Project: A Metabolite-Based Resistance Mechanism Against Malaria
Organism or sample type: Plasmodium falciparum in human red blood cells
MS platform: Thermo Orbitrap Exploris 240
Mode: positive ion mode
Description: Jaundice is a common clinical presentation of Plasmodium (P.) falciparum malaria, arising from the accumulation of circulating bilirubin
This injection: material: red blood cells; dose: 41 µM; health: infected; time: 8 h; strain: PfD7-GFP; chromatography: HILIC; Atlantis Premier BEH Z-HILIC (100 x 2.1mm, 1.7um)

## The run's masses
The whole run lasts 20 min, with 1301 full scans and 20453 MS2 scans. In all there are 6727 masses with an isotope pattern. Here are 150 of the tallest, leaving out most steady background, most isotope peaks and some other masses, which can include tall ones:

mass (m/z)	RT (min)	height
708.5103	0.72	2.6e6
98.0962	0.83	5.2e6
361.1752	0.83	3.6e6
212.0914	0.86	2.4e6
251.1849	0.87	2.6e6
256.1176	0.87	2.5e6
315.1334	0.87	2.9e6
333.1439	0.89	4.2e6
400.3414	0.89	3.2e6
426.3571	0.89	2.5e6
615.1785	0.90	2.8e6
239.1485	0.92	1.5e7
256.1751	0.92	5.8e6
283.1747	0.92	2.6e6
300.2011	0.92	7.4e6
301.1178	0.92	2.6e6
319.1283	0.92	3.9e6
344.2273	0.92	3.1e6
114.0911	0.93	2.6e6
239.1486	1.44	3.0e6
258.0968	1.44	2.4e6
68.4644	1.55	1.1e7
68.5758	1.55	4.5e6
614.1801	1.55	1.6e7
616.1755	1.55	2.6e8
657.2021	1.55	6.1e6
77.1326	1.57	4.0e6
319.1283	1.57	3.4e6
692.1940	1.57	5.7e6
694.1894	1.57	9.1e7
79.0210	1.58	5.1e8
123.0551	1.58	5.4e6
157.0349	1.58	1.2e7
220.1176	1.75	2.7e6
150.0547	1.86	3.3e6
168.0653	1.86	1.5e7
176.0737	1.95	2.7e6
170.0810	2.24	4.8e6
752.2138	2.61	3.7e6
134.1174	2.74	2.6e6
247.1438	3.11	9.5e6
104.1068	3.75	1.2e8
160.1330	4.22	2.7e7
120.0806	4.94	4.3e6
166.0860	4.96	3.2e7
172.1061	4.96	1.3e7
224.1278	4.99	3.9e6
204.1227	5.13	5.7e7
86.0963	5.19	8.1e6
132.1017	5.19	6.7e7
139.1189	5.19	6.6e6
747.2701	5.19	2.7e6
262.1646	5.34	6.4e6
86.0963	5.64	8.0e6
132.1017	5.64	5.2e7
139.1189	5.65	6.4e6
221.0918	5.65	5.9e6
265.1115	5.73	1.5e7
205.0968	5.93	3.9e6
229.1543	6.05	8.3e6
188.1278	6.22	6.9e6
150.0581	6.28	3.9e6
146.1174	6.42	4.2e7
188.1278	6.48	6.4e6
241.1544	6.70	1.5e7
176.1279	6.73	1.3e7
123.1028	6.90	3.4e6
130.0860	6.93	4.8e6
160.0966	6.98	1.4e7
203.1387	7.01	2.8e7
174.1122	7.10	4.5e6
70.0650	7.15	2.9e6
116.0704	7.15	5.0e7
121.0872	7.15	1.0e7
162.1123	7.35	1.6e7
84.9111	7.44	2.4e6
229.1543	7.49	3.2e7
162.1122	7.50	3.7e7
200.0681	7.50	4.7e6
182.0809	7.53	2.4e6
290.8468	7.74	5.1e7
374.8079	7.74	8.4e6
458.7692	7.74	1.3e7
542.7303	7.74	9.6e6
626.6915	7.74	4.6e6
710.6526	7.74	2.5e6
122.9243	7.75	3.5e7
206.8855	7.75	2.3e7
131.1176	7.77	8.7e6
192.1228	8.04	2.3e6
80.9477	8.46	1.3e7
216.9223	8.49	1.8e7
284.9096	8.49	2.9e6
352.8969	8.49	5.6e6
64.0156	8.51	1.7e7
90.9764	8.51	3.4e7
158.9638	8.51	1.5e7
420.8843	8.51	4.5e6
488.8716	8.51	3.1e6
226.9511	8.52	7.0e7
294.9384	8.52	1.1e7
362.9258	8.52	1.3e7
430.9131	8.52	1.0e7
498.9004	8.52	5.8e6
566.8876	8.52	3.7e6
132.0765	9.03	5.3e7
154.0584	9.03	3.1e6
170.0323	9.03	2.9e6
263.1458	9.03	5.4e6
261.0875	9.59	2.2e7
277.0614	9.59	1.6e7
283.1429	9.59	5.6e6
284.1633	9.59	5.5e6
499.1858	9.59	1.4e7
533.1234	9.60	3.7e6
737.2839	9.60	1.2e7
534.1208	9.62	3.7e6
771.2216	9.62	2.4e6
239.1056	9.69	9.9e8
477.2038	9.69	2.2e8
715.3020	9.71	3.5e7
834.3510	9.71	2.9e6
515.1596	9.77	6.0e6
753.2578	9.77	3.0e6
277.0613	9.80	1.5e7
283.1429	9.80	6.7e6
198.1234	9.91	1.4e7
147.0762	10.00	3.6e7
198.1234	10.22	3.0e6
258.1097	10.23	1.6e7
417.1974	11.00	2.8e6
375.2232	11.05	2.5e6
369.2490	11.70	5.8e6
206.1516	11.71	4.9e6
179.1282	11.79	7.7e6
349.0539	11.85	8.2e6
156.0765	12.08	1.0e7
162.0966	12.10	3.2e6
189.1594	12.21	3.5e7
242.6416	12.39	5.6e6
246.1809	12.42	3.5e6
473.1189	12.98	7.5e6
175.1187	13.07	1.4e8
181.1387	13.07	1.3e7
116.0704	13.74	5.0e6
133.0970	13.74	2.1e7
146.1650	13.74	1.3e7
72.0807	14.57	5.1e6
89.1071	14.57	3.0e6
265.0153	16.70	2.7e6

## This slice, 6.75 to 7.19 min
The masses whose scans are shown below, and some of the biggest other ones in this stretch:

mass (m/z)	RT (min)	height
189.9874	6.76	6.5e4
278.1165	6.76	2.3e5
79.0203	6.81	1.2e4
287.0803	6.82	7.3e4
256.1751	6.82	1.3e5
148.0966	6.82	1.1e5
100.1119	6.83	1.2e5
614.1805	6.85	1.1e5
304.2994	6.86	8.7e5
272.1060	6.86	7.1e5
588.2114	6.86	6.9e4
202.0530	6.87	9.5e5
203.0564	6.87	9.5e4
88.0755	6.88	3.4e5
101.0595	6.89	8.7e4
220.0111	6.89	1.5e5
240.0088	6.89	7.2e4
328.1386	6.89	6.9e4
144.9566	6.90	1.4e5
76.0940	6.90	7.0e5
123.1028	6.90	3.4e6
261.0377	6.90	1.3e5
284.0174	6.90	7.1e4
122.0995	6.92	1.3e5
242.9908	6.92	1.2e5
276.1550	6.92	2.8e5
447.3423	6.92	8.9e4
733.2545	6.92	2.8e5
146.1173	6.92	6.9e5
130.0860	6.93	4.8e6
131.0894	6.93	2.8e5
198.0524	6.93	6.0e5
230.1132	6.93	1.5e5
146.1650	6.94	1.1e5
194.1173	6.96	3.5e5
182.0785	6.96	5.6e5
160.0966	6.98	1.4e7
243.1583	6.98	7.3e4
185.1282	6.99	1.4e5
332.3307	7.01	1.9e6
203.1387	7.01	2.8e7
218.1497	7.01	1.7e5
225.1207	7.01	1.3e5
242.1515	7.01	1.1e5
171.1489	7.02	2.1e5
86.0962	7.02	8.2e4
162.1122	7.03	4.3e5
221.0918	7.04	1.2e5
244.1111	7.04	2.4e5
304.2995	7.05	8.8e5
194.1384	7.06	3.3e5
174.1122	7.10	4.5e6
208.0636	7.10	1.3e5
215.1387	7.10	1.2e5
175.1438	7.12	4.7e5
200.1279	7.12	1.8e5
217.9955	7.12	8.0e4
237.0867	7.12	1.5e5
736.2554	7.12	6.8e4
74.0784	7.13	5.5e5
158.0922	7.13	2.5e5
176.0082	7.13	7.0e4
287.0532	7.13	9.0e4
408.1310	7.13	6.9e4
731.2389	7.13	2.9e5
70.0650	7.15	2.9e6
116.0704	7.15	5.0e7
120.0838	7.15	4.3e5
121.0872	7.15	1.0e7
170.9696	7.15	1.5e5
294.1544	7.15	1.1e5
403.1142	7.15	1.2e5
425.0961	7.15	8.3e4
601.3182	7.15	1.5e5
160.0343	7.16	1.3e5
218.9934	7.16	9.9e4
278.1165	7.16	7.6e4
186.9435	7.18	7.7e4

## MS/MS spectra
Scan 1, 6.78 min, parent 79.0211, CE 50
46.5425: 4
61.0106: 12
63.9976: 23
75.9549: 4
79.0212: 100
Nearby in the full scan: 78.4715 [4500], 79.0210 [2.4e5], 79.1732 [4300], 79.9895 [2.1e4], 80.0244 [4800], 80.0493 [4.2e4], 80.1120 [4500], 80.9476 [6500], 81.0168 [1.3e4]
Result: The ion is C2H7OS+.
Annotated peaks: 79.0212 C2H7OS+ precursor; 61.0106 C2H5S+ loss of H2O
Chance of each structure for C2H6OS [M+H]+: Dimethyl sulfoxide, C[S+](C)[O-] (0.10); 2-Mercaptoethanol, OCCS (0.03); something else (0.87)

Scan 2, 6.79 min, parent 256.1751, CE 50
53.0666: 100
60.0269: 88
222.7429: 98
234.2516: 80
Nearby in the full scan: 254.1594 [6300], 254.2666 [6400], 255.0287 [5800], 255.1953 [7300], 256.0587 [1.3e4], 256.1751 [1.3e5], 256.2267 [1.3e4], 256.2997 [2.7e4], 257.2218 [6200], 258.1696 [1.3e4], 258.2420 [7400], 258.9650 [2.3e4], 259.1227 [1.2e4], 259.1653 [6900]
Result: The ion is C10H26NO6+. Another ion of the same compound would help confirm this. Much of the strong signal is not assigned to this ion.

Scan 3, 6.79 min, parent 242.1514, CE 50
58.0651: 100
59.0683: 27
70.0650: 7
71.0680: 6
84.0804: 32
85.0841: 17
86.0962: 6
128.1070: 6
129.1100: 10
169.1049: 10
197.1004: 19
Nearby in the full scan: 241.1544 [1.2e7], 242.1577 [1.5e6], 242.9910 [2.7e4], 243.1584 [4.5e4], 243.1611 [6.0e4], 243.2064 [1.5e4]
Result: Not annotated. The spectrum may be mixed.

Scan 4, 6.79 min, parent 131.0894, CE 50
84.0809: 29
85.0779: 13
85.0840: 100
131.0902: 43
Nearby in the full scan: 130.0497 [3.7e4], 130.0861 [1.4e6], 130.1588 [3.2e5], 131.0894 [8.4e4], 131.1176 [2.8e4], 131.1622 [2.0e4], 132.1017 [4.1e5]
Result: The ion is C6H12NO2+. The selected precursor is its M+1 isotope peak.

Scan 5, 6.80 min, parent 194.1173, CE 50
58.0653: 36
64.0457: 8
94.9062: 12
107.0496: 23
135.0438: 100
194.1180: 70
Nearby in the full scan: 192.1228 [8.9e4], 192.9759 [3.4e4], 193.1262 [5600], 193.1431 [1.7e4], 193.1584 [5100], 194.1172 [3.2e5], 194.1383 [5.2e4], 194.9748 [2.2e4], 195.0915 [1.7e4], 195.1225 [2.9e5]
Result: Neutral losses: C3H9N to 135.0438.

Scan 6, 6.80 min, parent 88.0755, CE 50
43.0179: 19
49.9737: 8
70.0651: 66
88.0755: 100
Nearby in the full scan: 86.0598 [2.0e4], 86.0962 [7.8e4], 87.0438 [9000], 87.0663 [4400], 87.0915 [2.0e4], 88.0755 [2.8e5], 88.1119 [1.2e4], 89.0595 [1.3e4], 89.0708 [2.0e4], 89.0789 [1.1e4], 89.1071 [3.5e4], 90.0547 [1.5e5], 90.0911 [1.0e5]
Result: C4H10NO+; most likely C4H9NO as [M+H]+. No structure assigned.
Annotated peaks: 88.0755 C4H10NO+ precursor; 70.0651 C4H8N+ loss of H2O; 43.0179 C2H3O+ loss of C2H7N

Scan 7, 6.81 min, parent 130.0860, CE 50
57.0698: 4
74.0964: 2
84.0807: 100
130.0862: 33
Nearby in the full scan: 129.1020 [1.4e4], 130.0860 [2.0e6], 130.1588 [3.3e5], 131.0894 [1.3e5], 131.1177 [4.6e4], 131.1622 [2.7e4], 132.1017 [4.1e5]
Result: C6H12NO2+; most likely C6H11NO2 as [M+H]+. No structure assigned.
Annotated peaks: 130.0862 C6H12NO2+ precursor; 84.0807 C5H10N+ loss of CH2O2; 57.0698 C4H9+ loss of C2H3NO2
Chance of each structure for C6H11NO2 [M+H]+: Pipecolic acid, O=C(O)C1CCCCN1 (0.34); something else (0.66)

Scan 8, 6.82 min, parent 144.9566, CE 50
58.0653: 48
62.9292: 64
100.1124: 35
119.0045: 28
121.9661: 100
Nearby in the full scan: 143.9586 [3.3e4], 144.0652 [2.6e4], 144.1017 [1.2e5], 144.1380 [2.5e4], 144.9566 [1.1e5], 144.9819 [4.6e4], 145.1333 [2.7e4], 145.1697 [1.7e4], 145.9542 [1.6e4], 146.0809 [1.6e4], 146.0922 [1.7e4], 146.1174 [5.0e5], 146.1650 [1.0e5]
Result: Likely inorganic or metal-containing ion.

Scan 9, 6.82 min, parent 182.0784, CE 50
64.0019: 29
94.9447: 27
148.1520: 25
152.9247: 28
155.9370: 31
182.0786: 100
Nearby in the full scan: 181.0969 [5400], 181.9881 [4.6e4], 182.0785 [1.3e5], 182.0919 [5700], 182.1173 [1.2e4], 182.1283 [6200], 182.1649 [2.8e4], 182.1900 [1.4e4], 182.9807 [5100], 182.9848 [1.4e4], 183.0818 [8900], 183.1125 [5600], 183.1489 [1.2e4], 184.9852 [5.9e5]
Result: The ion is C7H13NNaO3+. A better scan would help confirm this.

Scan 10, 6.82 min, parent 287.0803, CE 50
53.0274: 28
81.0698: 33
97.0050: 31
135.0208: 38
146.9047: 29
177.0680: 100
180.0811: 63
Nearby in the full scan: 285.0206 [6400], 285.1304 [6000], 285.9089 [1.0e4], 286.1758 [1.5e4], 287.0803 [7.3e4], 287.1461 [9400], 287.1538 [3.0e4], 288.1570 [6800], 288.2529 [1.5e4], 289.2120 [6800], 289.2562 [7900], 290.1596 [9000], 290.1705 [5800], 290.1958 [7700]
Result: C9H21O6P2+; most likely C9H20O6P2 as [M+H]+. No structure assigned.
Annotated peaks: 177.0680 C7H14O3P+; 135.0208 C4H8O3P+; 97.0050 CH6O3P+; 81.0698 C6H9+
Chance of each structure for C9H20O6P2 [M+H]+: CCC1(COP(C)(=O)OC)COP(C)(=O)OC1 (0.39); something else (0.61)

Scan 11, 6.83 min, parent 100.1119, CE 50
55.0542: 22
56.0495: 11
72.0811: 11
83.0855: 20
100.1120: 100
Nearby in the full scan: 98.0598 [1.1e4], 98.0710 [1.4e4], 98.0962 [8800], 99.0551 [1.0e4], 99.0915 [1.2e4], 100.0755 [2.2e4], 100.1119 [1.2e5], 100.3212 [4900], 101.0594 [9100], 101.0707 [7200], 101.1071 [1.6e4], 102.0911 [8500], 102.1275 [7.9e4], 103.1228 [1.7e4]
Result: Tentatively Cyclohexylamine, NC1CCCCC1 (C6H13N, [M+H]+).
Annotated peaks: 100.1120 C6H14N+ precursor; 83.0855 C6H11+ loss of NH3; 72.0811 C4H10N+ loss of C2H4; 56.0495 C3H6N+ loss of C3H8; 55.0542 C4H7+ loss of C2H7N
Chance of each structure for C6H13N [M+H]+: Cyclohexylamine, NC1CCCCC1 (0.59); something else (0.41)

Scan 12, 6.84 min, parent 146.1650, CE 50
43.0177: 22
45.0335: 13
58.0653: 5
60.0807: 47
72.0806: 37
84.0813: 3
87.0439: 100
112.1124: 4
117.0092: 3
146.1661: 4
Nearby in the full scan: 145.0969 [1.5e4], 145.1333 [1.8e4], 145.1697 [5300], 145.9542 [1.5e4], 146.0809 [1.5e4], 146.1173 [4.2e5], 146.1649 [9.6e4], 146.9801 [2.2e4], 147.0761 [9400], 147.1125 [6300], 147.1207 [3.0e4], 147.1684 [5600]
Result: The ion is C7H20N3+. The spectrum may be mixed.

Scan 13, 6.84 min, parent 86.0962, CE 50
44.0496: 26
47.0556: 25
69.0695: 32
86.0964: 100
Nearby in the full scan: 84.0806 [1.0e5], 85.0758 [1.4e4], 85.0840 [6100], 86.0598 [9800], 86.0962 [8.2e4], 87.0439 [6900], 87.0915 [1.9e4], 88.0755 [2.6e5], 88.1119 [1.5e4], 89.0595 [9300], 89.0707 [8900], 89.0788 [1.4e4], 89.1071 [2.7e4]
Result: The ion is C5H12N+. Possibly formed in the source.
Annotated peaks: 86.0964 C5H12N+ precursor; 69.0695 C5H9+ loss of NH3; 44.0496 C2H6N+ loss of C3H6

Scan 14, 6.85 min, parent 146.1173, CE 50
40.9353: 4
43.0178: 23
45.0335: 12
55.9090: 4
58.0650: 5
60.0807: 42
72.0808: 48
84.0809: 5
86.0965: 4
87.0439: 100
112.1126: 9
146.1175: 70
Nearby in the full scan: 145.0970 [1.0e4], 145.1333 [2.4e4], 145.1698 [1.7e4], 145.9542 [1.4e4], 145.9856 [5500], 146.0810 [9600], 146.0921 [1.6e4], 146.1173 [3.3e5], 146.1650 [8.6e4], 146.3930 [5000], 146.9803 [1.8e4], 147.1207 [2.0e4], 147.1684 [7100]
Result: The ion is C7H16NO2+.
Annotated peaks: 146.1175 C7H16NO2+ precursor; 87.0439 C4H7O2+ loss of C3H9N; 84.0809 C5H10N+ loss of C2H6O2; 72.0808 C4H10N+ loss of C3H6O2; 60.0807 C3H10N+ loss of C4H6O2; 58.0650 C3H8N+ loss of C4H8O2; 45.0335 C2H5O+; 43.0178 C2H3O+

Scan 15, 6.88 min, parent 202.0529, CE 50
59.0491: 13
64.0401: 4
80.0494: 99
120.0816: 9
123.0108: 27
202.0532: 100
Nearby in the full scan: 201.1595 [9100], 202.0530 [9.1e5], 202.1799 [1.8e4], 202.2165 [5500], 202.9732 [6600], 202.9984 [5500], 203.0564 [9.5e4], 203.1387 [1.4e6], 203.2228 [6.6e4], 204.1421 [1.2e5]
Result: The ion is C8H12NO3S+. Likely class: Pyridines and derivatives.
Annotated peaks: 202.0532 C8H12NO3S+ precursor; 123.0108 C3H7O3S+ loss of C5H5N; 120.0816 C8H10N+ loss of H2O3S; 80.0494 C5H6N+; 59.0491 C3H7O+
Chance of each structure for C8H11NO3S [M+H]+: 3-pyridin-1-ium-1-ylpropane-1-sulfonic acid, O=S(=O)([O-])CCC[n+]1ccccc1 (0.15); something else (0.85)

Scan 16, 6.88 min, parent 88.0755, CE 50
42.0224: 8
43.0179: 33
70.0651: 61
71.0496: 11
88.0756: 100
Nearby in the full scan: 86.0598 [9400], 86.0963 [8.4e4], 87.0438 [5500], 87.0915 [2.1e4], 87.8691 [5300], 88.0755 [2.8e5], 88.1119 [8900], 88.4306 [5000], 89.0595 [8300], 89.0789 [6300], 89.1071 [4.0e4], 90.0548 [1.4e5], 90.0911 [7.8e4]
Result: The ion is C4H10NO+. Possibly formed in the source.
Annotated peaks: 88.0756 C4H10NO+ precursor; 71.0496 C4H7O+ loss of NH3; 70.0651 C4H8N+ loss of H2O; 43.0179 C2H3O+ loss of C2H7N

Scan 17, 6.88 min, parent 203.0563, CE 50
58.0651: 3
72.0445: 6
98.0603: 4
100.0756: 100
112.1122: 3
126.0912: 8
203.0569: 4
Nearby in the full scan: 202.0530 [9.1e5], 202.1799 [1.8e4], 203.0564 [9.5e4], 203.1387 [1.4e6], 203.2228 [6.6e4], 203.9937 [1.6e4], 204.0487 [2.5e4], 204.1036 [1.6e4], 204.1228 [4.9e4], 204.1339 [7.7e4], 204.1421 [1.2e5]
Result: Best ion formula, uncertain: C8H12NO3S+. The selected precursor is its M+1 isotope peak. The spectrum may be mixed.

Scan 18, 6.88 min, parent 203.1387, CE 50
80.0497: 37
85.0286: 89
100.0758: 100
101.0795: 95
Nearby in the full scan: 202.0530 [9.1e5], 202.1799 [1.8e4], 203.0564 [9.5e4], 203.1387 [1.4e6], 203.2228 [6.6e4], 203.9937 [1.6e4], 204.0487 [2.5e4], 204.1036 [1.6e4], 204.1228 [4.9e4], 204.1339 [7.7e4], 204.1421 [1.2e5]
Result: The ion is C9H19N2O3+.
Annotated peaks: 100.0758 C5H10NO+; 85.0286 C4H5O2+; 80.0497 C5H6N+

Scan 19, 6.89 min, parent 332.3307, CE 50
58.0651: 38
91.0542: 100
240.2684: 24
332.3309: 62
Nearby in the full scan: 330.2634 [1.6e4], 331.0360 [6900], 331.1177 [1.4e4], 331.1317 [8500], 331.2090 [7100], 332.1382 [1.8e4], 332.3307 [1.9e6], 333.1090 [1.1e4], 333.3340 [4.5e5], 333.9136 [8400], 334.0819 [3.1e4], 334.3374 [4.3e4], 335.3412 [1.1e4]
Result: Benzyl-dimethyl-tetradecylammonium, CCCCCCCCCCCCCC[N+](C)(C)Cc1ccccc1 or a close isomer (C23H42N, [M]+).
Annotated peaks: 332.3309 C23H42N+ precursor; 240.2684 C16H34N+ loss of C7H8; 91.0542 C7H7+; 58.0651 C3H8N+

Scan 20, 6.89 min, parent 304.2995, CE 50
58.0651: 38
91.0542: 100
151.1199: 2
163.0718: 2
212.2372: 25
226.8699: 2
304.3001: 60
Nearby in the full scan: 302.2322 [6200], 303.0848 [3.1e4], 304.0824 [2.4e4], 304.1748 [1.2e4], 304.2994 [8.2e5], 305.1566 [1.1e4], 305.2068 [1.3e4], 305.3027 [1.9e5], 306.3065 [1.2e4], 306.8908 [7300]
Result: The ion is C21H38N+. Likely class: Benzene and substituted derivatives.
Annotated peaks: 304.3001 C21H38N+ precursor; 212.2372 C14H30N+ loss of C7H8; 91.0542 C7H7+; 58.0651 C3H8N+

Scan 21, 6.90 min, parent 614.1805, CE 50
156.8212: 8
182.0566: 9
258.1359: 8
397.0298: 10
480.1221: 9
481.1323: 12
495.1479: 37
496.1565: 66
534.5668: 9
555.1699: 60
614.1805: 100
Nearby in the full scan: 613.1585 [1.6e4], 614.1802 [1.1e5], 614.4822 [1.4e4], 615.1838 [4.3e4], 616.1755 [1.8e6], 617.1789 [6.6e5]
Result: No annotation.

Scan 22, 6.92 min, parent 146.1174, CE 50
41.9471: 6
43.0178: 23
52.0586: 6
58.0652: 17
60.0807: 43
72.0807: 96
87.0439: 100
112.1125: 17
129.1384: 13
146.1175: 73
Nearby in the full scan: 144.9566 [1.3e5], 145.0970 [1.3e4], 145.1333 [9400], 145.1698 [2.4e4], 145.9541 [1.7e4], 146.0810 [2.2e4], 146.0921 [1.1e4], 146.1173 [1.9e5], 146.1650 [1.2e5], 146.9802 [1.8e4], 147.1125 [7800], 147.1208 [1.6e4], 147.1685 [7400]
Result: The ion is C7H16NO2+.
Annotated peaks: 146.1175 C7H16NO2+ precursor; 87.0439 C4H7O2+ loss of C3H9N; 72.0807 C4H10N+ loss of C3H6O2; 60.0807 C3H10N+ loss of C4H6O2; 58.0652 C3H8N+ loss of C4H8O2; 43.0178 C2H3O+
Chance of each structure for C7H16NO2 [M]+: 1-carboxypropan-2-yl(trimethyl)azanium, CC(CC(=O)O)[N+](C)(C)C (0.26); 2-carboxypropyl(trimethyl)azanium, CC(C[N+](C)(C)C)C(=O)O (0.05); Deoxycarnitine, C[N+](C)(C)CCCC(=O)O (0.05); (2-hydroxy-3-oxobutyl)-trimethylazanium, CC(=O)C(O)C[N+](C)(C)C (0.04); 1-acetyloxyethyl(trimethyl)azanium, CC(=O)OC(C)[N+](C)(C)C (0.04); something else (0.56)

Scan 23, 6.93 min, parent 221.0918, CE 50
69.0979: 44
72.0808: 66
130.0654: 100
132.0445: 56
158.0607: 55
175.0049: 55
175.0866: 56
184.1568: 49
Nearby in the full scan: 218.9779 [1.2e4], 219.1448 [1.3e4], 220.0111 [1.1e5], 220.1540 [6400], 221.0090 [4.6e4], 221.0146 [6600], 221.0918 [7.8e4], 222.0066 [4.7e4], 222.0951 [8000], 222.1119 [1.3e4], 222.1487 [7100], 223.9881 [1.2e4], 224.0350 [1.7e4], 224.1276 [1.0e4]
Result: The ion is C11H13N2O3+.
Annotated peaks: 175.0866 C10H11N2O+ loss of CH2O2; 158.0607 C10H8NO+ loss of CH5NO2; 132.0445 C8H6NO+ loss of C3H7NO2; 130.0654 C9H8N+ loss of C2H5NO3
Chance of each structure for C11H12N2O3 [M+H]+: 2-hydroxy-tryptophan, NC(Cc1c(O)[nH]c2ccccc12)C(=O)O (0.20); Oxindolylalanine, NC(CC1C(=O)Nc2ccccc21)C(=O)O (0.12); 2-amino-3-(5-oxo-2,3-dihydroindol-3-yl)propanoic acid, NC(CC1CN=C2C=CC(=O)C=C21)C(=O)O (0.05); something else (0.63)

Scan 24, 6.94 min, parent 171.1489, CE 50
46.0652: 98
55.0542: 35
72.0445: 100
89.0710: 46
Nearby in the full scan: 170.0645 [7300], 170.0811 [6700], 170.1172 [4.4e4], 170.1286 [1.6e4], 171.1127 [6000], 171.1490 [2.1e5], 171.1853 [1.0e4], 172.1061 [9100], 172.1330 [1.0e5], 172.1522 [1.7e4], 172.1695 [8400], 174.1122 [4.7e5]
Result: C9H19N2O+; most likely C9H18N2O as [M+H]+. No structure assigned. Likely class: Organic carbonic acids and derivatives.
Annotated peaks: 89.0710 C3H9N2O+ loss of C6H10; 72.0445 C3H6NO+ loss of C6H13N; 55.0542 C4H7+; 46.0652 C2H8N+
Chance of each structure for C9H18N2O [M+H]+: 3-Cyclohexyl-1,1-dimethylurea, CN(C)C(=O)NC1CCCCC1 (0.31); something else (0.69)

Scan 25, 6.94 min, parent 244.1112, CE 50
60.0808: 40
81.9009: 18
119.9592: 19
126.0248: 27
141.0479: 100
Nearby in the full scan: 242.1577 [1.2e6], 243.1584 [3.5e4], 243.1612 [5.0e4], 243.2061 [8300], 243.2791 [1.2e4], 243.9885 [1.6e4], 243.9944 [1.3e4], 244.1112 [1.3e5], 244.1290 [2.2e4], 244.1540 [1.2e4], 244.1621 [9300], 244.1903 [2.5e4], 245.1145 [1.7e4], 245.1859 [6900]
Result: The ion is C10H18N3O2S+.
Annotated peaks: 141.0479 C6H9N2S+; 126.0248 C5H6N2S+•; 60.0808 C3H10N+
Chance of each structure for C10H17N3O2S [M+H]+: S-methyl-ergothioneine, CSc1ncc(CC(C(=O)[O-])[N+](C)(C)C)[nH]1 (0.46); something else (0.54)

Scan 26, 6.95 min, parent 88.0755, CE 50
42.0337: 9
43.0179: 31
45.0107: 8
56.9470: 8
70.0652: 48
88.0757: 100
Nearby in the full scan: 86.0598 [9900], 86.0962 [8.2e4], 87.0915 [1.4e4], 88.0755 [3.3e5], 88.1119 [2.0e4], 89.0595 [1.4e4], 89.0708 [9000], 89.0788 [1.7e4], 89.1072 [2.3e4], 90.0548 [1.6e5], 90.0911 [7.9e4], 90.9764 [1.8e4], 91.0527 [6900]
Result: The ion is C4H10NO+. Possibly formed in the source.
Annotated peaks: 88.0757 C4H10NO+ precursor; 70.0652 C4H8N+ loss of H2O; 43.0179 C2H3O+ loss of C2H7N; 42.0337 C2H4N+ loss of C2H6O

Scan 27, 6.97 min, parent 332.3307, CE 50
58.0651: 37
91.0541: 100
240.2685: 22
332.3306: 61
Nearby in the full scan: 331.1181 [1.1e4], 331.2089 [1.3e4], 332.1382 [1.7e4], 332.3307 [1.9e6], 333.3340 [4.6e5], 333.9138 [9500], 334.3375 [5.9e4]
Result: The ion is C23H42N+. Likely class: Benzene and substituted derivatives.
Annotated peaks: 332.3306 C23H42N+ precursor; 240.2685 C16H34N+ loss of C7H8; 91.0541 C7H7+; 58.0651 C3H8N+

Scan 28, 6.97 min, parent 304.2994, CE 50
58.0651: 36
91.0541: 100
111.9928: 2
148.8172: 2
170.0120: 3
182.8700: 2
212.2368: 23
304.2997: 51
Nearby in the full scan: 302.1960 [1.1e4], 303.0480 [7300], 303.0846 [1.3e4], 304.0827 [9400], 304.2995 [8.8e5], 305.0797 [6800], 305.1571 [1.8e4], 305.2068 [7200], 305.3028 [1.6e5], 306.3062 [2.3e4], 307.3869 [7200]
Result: The ion is C21H38N+. Likely class: Benzene and substituted derivatives.
Annotated peaks: 304.2997 C21H38N+ precursor; 212.2368 C14H30N+ loss of C7H8; 91.0541 C7H7+; 58.0651 C3H8N+

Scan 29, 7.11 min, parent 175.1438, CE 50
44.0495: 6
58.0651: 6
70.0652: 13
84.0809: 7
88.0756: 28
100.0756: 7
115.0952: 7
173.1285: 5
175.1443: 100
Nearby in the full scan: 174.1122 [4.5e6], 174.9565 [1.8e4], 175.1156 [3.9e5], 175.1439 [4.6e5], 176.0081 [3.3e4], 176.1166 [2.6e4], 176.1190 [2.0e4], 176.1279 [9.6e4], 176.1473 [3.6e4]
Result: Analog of 1-Piperazineethanol (OCCN1CCNCC1); mass difference +44.0262, +C2H4O. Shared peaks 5, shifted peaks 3. Ion C8H19N2O2+, neutral C8H18N2O2. The scaffold is a hypothesis.
Annotated peaks: 175.1443 C8H19N2O2+ precursor; 100.0756 C5H10NO+ loss of C3H9NO; 88.0756 C4H10NO+ loss of C4H9NO; 84.0809 C5H10N+ loss of C3H9NO2; 70.0652 C4H8N+; 58.0651 C3H8N+; 44.0495 C2H6N+

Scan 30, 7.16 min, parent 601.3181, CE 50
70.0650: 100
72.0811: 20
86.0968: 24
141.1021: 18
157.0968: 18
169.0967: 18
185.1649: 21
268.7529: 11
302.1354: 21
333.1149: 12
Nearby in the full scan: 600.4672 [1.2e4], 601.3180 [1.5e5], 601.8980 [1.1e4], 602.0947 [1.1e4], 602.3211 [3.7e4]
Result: C26H45N6O10+; most likely C26H44N6O10 as [M+H]+. No structure assigned.
Annotated peaks: 333.1149 C10H17N6O7+; 185.1649 C10H21N2O+; 169.0967 C8H13N2O2+; 157.0968 C7H13N2O2+; 141.1021 C7H13N2O+; 86.0968 C5H12N+; 72.0811 C4H10N+; 70.0650 C4H8N+

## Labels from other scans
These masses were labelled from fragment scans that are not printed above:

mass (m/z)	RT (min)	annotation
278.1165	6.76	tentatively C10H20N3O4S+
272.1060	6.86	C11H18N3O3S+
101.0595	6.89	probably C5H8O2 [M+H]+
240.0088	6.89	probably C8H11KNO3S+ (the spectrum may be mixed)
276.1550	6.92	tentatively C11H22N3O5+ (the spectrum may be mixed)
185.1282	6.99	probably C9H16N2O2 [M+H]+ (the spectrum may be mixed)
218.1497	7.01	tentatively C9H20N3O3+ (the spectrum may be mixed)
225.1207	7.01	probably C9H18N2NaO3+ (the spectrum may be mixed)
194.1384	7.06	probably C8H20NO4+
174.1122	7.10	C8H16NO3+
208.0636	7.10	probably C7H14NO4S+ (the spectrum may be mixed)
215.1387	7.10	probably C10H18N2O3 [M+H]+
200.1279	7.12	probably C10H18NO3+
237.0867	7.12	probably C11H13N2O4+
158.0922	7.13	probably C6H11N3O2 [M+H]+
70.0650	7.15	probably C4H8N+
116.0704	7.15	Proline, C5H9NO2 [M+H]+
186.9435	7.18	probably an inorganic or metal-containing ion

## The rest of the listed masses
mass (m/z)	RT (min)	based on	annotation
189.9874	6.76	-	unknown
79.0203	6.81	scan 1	C2H7OS+
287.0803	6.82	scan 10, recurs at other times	probably C9H20O6P2 [M+H]+ (perhaps background, or a peak's tail)
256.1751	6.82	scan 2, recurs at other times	probably C10H26NO6+ (the spectrum may be mixed) (perhaps background, or a peak's tail)
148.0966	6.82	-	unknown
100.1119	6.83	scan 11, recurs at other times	tentatively Cyclohexylamine, C6H13N [M+H]+, usually a lab contaminant (perhaps background, or a peak's tail)
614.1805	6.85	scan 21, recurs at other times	unknown (perhaps background, or a peak's tail)
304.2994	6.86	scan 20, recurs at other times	C21H38N+ (perhaps background, or a peak's tail)
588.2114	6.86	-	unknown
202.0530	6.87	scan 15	C8H12NO3S+
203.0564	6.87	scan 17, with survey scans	probably an isotope peak of 202.0530
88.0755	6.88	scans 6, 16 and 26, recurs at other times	probably C4H9NO [M+H]+ (perhaps background, or a peak's tail)
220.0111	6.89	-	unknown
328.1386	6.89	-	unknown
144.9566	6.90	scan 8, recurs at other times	probably an inorganic or metal-containing ion (perhaps background, or a peak's tail)
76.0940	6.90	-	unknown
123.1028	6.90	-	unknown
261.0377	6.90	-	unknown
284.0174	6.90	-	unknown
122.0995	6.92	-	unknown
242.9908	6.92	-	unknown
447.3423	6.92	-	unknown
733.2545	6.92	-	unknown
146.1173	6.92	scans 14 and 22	C7H16NO2+
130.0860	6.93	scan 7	probably C6H11NO2 [M+H]+
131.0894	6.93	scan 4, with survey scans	probably an isotope peak of 130.0860
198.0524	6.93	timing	probably [M+K]+ of the molecule that gives 182.0785 (C7H13NO3)
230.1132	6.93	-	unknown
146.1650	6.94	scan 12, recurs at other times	probably C7H20N3+ (the spectrum may be mixed) (perhaps background, or a peak's tail)
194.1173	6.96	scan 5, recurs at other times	unknown (perhaps background, or a peak's tail)
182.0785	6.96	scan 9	probably C7H13NNaO3+, which with 160.0966 and 198.0524 fits [M+Na]+ of C7H13NO3
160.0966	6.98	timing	probably [M+H]+ of the molecule that gives 182.0785 (C7H13NO3)
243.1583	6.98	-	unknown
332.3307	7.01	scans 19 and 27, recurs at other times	Benzyl-dimethyl-tetradecylammonium or an isomer, C23H42N [M]+, usually a lab contaminant (perhaps background, or a peak's tail)
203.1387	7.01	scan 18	C9H19N2O3+
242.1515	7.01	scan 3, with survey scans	probably an isotope peak of 241.1544
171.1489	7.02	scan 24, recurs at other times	probably C9H18N2O [M+H]+ (perhaps background, or a peak's tail)
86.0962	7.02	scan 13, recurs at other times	C5H12N+ (perhaps background, or a peak's tail)
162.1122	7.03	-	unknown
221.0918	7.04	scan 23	C11H13N2O3+
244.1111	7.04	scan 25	C10H18N3O2S+
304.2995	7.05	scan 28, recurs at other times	C21H38N+ (perhaps background, or a peak's tail)
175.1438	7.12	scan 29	C8H19N2O2+
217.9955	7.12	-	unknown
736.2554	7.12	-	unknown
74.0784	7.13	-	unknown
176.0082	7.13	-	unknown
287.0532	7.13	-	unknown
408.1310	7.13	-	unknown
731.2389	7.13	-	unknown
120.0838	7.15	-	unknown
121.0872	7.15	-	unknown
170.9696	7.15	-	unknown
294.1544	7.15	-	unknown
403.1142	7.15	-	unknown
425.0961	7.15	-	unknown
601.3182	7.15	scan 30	probably C26H44N6O10 [M+H]+
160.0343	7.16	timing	probably [M+2Na-H]+ of the molecule that gives 116.0704 (Proline)
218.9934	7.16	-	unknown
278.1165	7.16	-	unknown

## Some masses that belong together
- At 6.96 min, 3 masses probably come from one molecule, C7H13NO3: 182.0785 [M+Na]+, 160.0966 [M+H]+ and 198.0524 [M+K]+.
- At 7.15 min, 2 masses probably come from one molecule, Proline (C5H9NO2): 116.0704 [M+H]+ and 160.0343 [M+2Na-H]+.